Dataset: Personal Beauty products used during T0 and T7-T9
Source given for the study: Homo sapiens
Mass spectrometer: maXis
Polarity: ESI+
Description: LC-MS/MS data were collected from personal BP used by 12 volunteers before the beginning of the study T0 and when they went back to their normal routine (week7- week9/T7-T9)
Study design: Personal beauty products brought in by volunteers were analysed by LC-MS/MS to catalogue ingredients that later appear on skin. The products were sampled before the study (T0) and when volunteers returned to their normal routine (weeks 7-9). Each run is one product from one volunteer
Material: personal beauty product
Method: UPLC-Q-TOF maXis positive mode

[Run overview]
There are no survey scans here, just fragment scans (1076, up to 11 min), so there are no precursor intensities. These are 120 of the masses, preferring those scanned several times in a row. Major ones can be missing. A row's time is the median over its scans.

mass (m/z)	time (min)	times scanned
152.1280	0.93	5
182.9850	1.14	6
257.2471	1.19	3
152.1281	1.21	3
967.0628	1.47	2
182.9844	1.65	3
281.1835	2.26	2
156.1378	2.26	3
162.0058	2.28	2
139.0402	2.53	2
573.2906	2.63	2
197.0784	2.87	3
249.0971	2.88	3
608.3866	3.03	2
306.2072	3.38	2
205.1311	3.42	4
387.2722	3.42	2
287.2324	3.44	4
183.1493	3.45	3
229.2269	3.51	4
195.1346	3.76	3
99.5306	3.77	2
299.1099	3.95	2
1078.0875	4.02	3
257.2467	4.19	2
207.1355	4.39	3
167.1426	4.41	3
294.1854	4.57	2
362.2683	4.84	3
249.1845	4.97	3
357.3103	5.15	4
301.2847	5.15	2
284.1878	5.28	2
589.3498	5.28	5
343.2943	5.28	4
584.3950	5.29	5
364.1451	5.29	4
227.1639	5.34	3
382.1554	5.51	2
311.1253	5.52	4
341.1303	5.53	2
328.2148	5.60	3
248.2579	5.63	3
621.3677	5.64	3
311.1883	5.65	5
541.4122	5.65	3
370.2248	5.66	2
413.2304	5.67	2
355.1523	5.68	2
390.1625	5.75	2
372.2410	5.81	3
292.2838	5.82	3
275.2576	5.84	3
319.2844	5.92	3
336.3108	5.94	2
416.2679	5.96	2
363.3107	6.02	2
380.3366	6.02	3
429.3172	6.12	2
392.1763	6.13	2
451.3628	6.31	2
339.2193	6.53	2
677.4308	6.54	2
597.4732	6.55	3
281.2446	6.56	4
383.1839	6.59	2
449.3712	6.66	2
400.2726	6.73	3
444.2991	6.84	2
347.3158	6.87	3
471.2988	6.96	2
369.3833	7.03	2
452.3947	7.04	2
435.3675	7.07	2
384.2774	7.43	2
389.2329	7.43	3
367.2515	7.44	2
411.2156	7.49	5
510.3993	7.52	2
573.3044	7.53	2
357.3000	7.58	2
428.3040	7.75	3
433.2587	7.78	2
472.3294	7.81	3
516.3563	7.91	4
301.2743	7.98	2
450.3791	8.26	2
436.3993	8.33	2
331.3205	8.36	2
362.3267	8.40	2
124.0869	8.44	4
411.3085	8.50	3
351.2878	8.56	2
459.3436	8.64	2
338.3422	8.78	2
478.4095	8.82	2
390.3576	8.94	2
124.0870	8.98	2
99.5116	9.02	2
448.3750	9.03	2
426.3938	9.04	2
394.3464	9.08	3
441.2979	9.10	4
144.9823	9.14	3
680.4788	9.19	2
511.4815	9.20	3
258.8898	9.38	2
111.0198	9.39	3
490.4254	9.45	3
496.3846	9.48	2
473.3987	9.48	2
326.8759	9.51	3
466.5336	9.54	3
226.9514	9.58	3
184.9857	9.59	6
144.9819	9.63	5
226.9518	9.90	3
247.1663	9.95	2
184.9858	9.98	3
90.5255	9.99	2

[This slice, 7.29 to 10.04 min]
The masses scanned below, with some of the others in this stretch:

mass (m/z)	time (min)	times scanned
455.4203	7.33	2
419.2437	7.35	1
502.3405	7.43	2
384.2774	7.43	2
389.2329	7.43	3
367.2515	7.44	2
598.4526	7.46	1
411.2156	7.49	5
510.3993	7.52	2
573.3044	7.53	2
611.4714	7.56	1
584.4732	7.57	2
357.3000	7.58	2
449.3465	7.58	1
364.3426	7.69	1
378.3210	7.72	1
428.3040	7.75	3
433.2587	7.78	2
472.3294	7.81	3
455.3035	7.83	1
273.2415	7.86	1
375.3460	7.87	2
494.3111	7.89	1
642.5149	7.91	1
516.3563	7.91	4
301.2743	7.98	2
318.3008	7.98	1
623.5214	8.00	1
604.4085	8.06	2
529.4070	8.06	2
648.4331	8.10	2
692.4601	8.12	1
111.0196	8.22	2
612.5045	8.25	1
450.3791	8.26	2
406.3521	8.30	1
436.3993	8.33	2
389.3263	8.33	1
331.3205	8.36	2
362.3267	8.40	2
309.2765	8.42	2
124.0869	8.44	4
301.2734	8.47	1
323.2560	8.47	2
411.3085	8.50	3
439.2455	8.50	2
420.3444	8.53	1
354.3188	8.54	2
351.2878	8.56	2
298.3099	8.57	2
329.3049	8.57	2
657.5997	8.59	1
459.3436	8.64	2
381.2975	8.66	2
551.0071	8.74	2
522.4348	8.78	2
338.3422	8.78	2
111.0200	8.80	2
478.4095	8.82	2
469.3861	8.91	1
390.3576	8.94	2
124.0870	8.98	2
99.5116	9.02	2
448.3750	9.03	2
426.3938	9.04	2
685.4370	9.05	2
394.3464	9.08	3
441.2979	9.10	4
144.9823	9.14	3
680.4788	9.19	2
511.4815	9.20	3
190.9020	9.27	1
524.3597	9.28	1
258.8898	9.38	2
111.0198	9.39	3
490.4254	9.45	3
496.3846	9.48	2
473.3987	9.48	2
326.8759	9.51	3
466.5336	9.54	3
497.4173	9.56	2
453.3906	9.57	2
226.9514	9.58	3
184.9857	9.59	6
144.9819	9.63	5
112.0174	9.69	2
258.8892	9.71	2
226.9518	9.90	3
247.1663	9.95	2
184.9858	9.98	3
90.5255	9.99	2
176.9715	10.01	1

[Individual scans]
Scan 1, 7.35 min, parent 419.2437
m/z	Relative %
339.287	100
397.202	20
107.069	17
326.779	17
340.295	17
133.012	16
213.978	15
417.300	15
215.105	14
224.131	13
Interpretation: Precursor loses SO3 to 339.287. Fragments with one fitting formula: 107.069 C4H11O3+.

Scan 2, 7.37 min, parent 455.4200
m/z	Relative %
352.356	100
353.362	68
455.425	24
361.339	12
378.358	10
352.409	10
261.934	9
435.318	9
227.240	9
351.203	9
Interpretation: Tentative composition C27H55N2O3+. A better scan would help confirm this. Estimated probability 0.77.
Chance of each structure for C27H55N2O3 [M+H]+: carboxymethyl-[3-(icosanoylamino)propyl]-dimethylazanium, CCCCCCCCCCCCCCCCCCCC(=O)NCCC[N+](C)(C)CC(=O)O (0.28); none of these (0.72)
Peaks: 455.425 C27H55N2O3+ precursor; 361.339 C20H45N2O3+ (C7H10 lost); 352.356 C23H46NO+

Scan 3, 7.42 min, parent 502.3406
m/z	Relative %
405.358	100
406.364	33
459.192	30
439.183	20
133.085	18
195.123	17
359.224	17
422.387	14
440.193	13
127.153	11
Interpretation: Tentative composition C23H52NO8S+. This spectrum alone may not be enough to confirm it.

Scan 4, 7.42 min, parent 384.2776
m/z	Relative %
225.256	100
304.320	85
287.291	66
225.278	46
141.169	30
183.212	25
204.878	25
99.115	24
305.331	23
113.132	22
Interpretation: Precursor loses SO3 to 304.320. Fragments with one fitting formula: 113.132 C8H17+.

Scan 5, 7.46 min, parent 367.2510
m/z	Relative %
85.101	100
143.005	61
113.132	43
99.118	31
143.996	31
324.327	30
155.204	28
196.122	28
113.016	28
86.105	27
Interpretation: Fragments with one fitting formula: 113.132 C8H17+, 99.118 C7H15+, 85.101 C6H13+.

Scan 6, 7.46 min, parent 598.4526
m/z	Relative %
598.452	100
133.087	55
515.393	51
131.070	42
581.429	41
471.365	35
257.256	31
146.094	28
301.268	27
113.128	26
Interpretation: Precursor loses NH3 to 581.429.

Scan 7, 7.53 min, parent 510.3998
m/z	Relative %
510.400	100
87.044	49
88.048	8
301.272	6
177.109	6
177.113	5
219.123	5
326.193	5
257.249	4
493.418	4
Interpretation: Tentative composition C26H56NO8+. This spectrum alone may not be enough to confirm it. Estimated probability 0.65.
Chance of each structure for C26H52O8 [M+NH4]+: CCCCCCCCCCCCOCCOCCOCCOCCOCCOCCOC(C)=O (0.29); none of these (0.71)
Peaks: 510.400 C26H56NO8+ precursor; 301.272 C18H37O3+; 257.249 C16H33O2+; 219.123 C10H19O5+; 177.113 C8H17O4+; 87.044 C4H7O2+

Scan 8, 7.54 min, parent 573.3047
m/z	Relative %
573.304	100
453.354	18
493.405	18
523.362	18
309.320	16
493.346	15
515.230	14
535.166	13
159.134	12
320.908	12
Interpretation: Precursor loses SO3 to 493.346.

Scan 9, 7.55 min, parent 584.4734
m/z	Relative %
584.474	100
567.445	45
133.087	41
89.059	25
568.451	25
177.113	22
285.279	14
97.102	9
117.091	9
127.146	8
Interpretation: Tentatively CCCCCCCCCCCCCCOCCOCCOCCOCCOCCOCCOCCOCCO or a related isomer (C30H62O9, [M+NH4]+). Estimated probability 0.69.
Peaks: 584.474 C30H66NO9+ precursor; 567.445 C30H63O9+ (NH3 lost); 285.279 C18H37O2+; 177.113 C8H17O4+; 133.087 C6H13O3+; 117.091 C6H13O2+; 97.102 C7H13+; 89.059 C4H9O2+

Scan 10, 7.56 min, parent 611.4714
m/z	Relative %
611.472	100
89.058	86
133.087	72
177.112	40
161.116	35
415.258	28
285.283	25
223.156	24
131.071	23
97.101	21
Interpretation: Tentative composition C32H67O10+.

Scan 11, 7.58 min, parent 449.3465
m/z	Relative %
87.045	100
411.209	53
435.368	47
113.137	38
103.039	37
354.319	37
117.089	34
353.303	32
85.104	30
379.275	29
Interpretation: Fragments with one fitting formula: 103.039 C4H7O3+, 87.045 C4H7O2+.

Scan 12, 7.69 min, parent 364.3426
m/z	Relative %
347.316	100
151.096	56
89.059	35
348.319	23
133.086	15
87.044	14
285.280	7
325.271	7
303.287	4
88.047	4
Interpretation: C20H46NO4+; most likely C20H42O4 as [M+NH4]+. No structure assigned. Estimated probability 0.95. Likely class: Organooxygen compounds.
Chance of each structure for C20H42O4 [M+NH4]+: 2-[2-(2-tetradecoxyethoxy)ethoxy]ethanol, CCCCCCCCCCCCCCOCCOCCOCCO (0.47); none of these (0.53)
Peaks: 347.316 C20H43O4+ (NH3 lost); 303.287 C18H39O3+ (C2H7NO lost); 285.280 C18H37O2+; 151.096 C6H15O4+; 87.044 C4H7O2+

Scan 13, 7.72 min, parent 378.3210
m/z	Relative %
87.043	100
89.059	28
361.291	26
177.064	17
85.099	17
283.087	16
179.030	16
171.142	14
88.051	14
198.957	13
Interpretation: Tentative formulas, best first: C20H44NO5+, score 0.60. If right, neutral C20H40O5, [M+NH4]+. Fragments with one fitting formula: 89.059 C4H9O2+, 87.043 C4H7O2+. Often a marker: 89.059 (polyethylene glycol unit); isomers are possible.

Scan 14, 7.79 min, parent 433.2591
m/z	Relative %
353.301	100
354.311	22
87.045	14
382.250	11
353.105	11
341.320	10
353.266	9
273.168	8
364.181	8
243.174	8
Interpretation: Precursor loses SO3 to 353.301. Fragments with one fitting formula: 87.045 C4H7O2+.

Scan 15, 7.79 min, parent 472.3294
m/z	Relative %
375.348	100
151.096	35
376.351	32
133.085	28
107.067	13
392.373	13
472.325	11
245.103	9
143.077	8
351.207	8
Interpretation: Tentative composition C22H50NO7S+. This ion alone may not settle the call. Estimated probability 0.89.
Peaks: 472.325 C22H50NO7S+ precursor; 375.348 C22H47O4+ (H3NO3S lost); 151.096 C6H15O4+; 133.085 C6H13O3+

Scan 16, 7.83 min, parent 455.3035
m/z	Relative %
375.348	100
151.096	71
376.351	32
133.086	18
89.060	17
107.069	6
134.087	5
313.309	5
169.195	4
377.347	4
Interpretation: C22H47O7S+; most likely C22H46O7S as [M+H]+. No structure assigned. Estimated probability 0.97. Likely class: Organic sulfuric acids and derivatives.
Chance of each structure for C22H46O7S [M+H]+: 2-[2-(2-hexadecoxyethoxy)ethoxy]ethyl hydrogen sulfate, CCCCCCCCCCCCCCCCOCCOCCOCCOS(=O)(=O)O (0.46); none of these (0.54)
Peaks: 375.348 C22H47O4+ (SO3 lost); 313.309 C20H41O2+; 169.195 C12H25+; 151.096 C6H15O4+; 133.086 C6H13O3+; 107.069 C4H11O3+; 89.060 C4H9O2+

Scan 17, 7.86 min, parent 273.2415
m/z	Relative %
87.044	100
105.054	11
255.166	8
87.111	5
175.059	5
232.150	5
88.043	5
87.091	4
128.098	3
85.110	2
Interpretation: Tentative formulas, best first: C16H33O3+, score 0.59. If right, neutral C16H32O3, [M+H]+. Under C16H33O3+: peaks explained: 105.054 C4H9O3+, 87.044 C4H7O2+.

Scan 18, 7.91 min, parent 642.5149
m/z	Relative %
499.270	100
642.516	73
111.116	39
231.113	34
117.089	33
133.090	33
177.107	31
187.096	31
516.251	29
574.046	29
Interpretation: Fragments with one fitting formula: 111.116 C8H15+.

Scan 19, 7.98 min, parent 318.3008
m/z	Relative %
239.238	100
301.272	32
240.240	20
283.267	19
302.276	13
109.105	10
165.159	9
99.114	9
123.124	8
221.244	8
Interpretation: Composition C18H40NO3+; not identified further. Estimated probability 0.98. Likely class: Fatty Acyls.
Chance of each structure for C18H36O3 [M+NH4]+: 2-hydroxyoctadecanoate, CCCCCCCCCCCCCCCCC(O)C(=O)O (0.12); 2-Hydroxyethyl palmitate, CCCCCCCCCCCCCCCC(=O)OCCO (0.09); none of these (0.79)
Peaks: 301.272 C18H37O3+ (NH3 lost); 239.238 C16H31O+

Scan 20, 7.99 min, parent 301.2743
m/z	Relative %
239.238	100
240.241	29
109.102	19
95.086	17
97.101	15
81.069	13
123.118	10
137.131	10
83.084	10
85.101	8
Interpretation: Composition C18H37O3+; not identified further. Estimated probability 1.00.
Peaks: 239.238 C16H31O+ (C2H6O2 lost); 137.131 C10H17+; 123.118 C9H15+; 109.102 C8H13+; 97.101 C7H13+; 95.086 C7H11+; 85.101 C6H13+; 83.084 C6H11+; 81.069 C6H9+

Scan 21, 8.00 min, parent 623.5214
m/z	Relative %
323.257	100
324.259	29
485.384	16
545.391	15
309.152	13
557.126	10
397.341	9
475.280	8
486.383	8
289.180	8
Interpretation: C36H72NaO6+; most likely C18H36O3 as [2M+Na]+. No structure assigned. This ion alone may not settle the call. Estimated probability 0.75.

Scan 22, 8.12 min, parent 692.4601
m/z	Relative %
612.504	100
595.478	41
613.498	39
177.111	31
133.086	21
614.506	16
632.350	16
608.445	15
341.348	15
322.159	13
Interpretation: Tentative composition C35H66NO12+. This spectrum alone may not be enough to confirm it. Much of the strong signal is not assigned to this ion.

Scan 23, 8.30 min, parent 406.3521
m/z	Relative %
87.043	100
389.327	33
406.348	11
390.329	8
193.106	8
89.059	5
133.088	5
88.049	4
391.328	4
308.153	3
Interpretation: C22H48NO5+; most likely C22H44O5 as [M+NH4]+. No structure assigned. Estimated probability 0.94.
Chance of each structure for C22H44O5 [M+NH4]+: CCCCCCCCCCCCCCOCCOCCOCCOC(C)=O (in silico) (0.17); none of these (0.83)
Peaks: 406.348 C22H48NO5+ precursor; 389.327 C22H45O5+ (NH3 lost); 193.106 C8H17O5+; 87.043 C4H7O2+

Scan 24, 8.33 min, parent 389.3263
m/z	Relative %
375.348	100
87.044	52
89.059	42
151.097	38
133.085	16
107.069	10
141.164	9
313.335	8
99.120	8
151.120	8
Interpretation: Comes out with scan 23, and together they fit one molecule, C22H44O5, as [M+NH4]+ there and [M+H]+ here. The ion is then C22H45O5+.
Peaks: 151.097 C6H15O4+; 141.164 C10H21+; 87.044 C4H7O2+

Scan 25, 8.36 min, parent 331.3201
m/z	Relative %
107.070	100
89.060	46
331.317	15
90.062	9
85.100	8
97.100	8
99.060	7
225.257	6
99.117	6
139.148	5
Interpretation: C20H43O3+; most likely C20H42O3 as [M+H]+. No structure assigned. Estimated probability 0.93.
Chance of each structure for C20H42O3 [M+H]+: 2-(2-hexadecoxyethoxy)ethanol, CCCCCCCCCCCCCCCCOCCOCCO (0.21); none of these (0.79)
Peaks: 331.317 C20H43O3+ precursor; 225.257 C16H33+; 139.148 C10H19+; 107.070 C4H11O3+; 99.117 C7H15+; 97.100 C7H13+; 85.100 C6H13+

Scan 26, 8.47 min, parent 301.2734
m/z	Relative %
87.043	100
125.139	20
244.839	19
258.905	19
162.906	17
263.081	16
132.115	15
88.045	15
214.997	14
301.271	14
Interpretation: Tentative composition C18H37O3+. This ion alone may not settle the call.

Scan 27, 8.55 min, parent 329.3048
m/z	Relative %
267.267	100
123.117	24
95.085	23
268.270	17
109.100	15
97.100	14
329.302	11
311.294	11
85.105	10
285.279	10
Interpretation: Composition C20H41O3+; not identified further. Estimated probability 0.97.
Chance of each structure for C20H40O3 [M+H]+: Glycol stearate, CCCCCCCCCCCCCCCCCC(=O)OCCO (0.23); omega-hydroxy-3,7,11,15-tetramethyl-hexadecanoate, CC(CO)CCCC(C)CCCC(C)CCCC(C)CC(=O)O (0.03); none of these (0.74)
Peaks: 329.302 C20H41O3+ precursor; 311.294 C20H39O2+ (H2O lost); 285.279 C18H37O2+ (C2H4O lost); 267.267 C18H35O+ (C2H6O2 lost); 123.117 C9H15+; 109.100 C8H13+; 97.100 C7H13+; 95.085 C7H11+

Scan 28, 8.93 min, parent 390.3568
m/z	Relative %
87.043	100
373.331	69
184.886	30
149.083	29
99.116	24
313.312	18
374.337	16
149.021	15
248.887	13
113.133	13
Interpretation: Precursor loses NH3 to 373.331. Fragments with one fitting formula: 113.133 C8H17+, 99.116 C7H15+, 87.043 C4H7O2+.

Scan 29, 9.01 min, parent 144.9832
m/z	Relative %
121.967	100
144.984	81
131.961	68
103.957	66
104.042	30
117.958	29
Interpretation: Likely inorganic or metal-containing ion. A better scan would help confirm this. Estimated probability 0.67.

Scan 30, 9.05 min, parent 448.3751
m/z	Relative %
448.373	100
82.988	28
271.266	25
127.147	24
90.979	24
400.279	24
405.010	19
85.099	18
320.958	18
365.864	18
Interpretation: Tentative composition C26H51NNaO3+. This ion alone may not settle the call. Much of the strong signal is not assigned to this ion.

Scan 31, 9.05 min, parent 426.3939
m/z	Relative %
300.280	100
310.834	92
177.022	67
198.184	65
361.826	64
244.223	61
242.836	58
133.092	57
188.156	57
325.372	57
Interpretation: Tentative composition C26H52NO3+. A better scan would help confirm this. Much of the strong signal is not assigned to this ion.

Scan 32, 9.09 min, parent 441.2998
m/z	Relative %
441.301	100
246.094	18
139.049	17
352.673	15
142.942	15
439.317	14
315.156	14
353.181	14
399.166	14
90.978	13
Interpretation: Tentative composition C26H42NaO4+. This ion alone may not settle the call.

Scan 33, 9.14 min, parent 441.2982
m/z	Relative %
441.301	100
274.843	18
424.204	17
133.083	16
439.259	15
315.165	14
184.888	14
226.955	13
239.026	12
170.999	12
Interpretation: Tentative composition C26H42NaO4+. This ion alone may not settle the call. Much of the strong signal is not assigned to this ion.

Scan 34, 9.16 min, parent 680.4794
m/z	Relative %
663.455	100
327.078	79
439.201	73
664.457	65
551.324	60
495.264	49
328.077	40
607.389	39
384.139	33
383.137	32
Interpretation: Tentative composition C42H67NO4P+. Estimated probability 0.57.
Peaks: 663.455 C42H64O4P+ (NH3 lost); 607.389 C38H56O4P+ (C4H11N lost); 551.324 C34H48O4P+; 495.264 C30H40O4P+; 439.201 C26H32O4P+; 384.139 C21H23NO4P+; 383.137 C22H24O4P+

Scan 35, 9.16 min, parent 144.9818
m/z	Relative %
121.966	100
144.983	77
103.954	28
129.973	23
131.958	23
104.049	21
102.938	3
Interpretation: Probably not a sample metabolite as such: iron adduct ion, FeC3H7NO2+. Estimated probability 0.95.

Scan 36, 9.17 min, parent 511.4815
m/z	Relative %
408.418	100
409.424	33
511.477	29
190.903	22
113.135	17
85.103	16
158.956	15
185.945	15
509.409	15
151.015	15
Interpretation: Tentative formulas, best first: C31H63N2O3+, score 0.09. Fragments with one fitting formula: 85.103 C6H13+.

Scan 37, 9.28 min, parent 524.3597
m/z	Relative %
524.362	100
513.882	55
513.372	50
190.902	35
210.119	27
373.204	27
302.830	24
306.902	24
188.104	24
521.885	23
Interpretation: Not annotated.

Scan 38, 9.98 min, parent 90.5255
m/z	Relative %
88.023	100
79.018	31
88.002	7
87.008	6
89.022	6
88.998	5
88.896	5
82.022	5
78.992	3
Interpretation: Unknown.

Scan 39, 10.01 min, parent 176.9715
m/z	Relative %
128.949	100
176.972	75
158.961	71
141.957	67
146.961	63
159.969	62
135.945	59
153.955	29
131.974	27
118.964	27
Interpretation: Tentative composition CH7O6P2+.

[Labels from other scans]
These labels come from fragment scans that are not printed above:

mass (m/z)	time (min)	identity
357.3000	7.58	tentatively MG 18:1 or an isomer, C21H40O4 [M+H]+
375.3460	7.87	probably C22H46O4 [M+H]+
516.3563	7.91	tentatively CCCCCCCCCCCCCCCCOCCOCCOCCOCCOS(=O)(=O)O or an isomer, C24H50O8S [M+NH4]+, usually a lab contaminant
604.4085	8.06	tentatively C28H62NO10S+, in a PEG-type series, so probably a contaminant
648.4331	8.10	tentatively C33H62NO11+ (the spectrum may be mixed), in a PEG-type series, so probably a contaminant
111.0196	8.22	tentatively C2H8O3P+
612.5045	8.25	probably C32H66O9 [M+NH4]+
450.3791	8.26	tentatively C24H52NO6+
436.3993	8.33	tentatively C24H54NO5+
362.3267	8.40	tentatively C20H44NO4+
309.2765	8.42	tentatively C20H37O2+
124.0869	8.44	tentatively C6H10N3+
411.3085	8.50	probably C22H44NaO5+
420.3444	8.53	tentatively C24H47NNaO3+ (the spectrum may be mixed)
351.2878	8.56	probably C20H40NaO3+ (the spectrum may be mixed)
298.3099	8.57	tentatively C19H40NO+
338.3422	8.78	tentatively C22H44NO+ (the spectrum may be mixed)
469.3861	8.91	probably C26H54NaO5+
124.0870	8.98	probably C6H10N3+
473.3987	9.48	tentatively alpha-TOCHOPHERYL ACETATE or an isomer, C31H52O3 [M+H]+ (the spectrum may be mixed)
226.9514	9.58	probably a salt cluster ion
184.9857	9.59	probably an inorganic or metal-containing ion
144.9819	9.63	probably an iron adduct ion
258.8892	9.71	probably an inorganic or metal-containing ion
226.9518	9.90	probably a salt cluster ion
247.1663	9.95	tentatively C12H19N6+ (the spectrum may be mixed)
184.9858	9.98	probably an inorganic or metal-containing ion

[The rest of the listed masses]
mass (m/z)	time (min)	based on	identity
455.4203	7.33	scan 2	tentatively C27H55N2O3+
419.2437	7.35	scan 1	unknown
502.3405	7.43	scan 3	tentatively C23H52NO8S+
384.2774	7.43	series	likely an ethoxylated polymer, one of a series with steps of C2H4O
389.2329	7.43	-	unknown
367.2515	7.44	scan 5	unknown
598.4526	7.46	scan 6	unknown
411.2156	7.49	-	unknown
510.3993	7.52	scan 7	tentatively C26H56NO8+
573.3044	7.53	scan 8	unknown
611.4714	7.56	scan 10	tentatively C32H67O10+
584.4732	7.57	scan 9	tentatively CCCCCCCCCCCCCCOCCOCCOCCOCCOCCOCCOCCOCCO or an isomer, C30H62O9 [M+NH4]+, usually a lab contaminant
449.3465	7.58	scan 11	unknown
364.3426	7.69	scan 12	probably C20H42O4 [M+NH4]+
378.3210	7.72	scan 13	unknown
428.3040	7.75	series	likely an ethoxylated polymer, one of a series with steps of C2H4O
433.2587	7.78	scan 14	unknown
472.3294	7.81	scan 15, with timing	probably [M+NH4]+ of the molecule that gives 455.3035 (C22H46O7S)
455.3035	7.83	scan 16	probably C22H46O7S [M+H]+
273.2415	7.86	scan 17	unknown
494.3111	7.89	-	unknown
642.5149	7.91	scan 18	unknown
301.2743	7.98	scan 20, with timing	probably [M+H]+ of the molecule that gives 623.5214 (C18H36O3)
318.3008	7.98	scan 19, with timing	probably [M+NH4]+ of the molecule that gives 623.5214 (C18H36O3)
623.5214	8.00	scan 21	probably C18H36O3 [2M+Na]+
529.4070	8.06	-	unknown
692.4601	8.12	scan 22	tentatively C35H66NO12+ (the spectrum may be mixed), in a PEG-type series, so probably a contaminant
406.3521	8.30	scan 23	probably C22H44O5 [M+NH4]+
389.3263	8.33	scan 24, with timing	probably [M+H]+ of the molecule that gives 406.3521 (C22H44O5)
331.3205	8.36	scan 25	probably C20H42O3 [M+H]+
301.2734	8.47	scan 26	tentatively C18H37O3+
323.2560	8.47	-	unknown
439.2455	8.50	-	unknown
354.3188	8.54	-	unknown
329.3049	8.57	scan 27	C20H41O3+
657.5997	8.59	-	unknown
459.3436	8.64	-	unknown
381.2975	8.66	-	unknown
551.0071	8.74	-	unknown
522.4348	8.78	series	likely an ethoxylated polymer, one of a series with steps of C2H4O
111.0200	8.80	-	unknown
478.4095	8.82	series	likely an ethoxylated polymer, one of a series with steps of C2H4O
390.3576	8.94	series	likely an ethoxylated polymer, one of a series with steps of C2H4O
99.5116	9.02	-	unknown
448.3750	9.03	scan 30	tentatively C26H51NNaO3+ (the spectrum may be mixed)
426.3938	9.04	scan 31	tentatively C26H52NO3+ (the spectrum may be mixed)
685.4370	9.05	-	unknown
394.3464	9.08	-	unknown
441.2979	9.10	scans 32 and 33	tentatively C26H42NaO4+
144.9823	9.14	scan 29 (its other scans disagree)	probably an inorganic or metal-containing ion
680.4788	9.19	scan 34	tentatively C42H67NO4P+
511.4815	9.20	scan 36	unknown
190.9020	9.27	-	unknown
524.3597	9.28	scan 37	unknown
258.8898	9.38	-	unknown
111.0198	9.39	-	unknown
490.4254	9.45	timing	probably [M+NH4]+ of the molecule that gives 473.3987 (tentatively alpha-TOCHOPHERYL ACETATE or an isomer)
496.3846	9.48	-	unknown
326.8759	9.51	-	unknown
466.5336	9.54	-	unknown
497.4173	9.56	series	likely an ethoxylated polymer, one of a series with steps of C2H4O
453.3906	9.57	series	likely an ethoxylated polymer, one of a series with steps of C2H4O
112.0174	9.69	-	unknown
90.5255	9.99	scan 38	unknown
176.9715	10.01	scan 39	tentatively CH7O6P2+

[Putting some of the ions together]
- At 7.83 min, 2 masses probably come from one molecule, C22H46O7S: 455.3035 [M+H]+ and 472.3294 [M+NH4]+.
- At 8.00 min, 3 masses probably come from one molecule, C18H36O3: 623.5214 [2M+Na]+, 301.2743 [M+H]+ and 318.3008 [M+NH4]+.
- At 8.30 min, 2 masses probably come from one molecule, C22H44O5: 406.3521 [M+NH4]+ and 389.3263 [M+H]+.
- At 9.48 min, 2 masses probably come from one molecule, tentatively alpha-TOCHOPHERYL ACETATE or an isomer (C31H52O3): 473.3987 [M+H]+ and 490.4254 [M+NH4]+.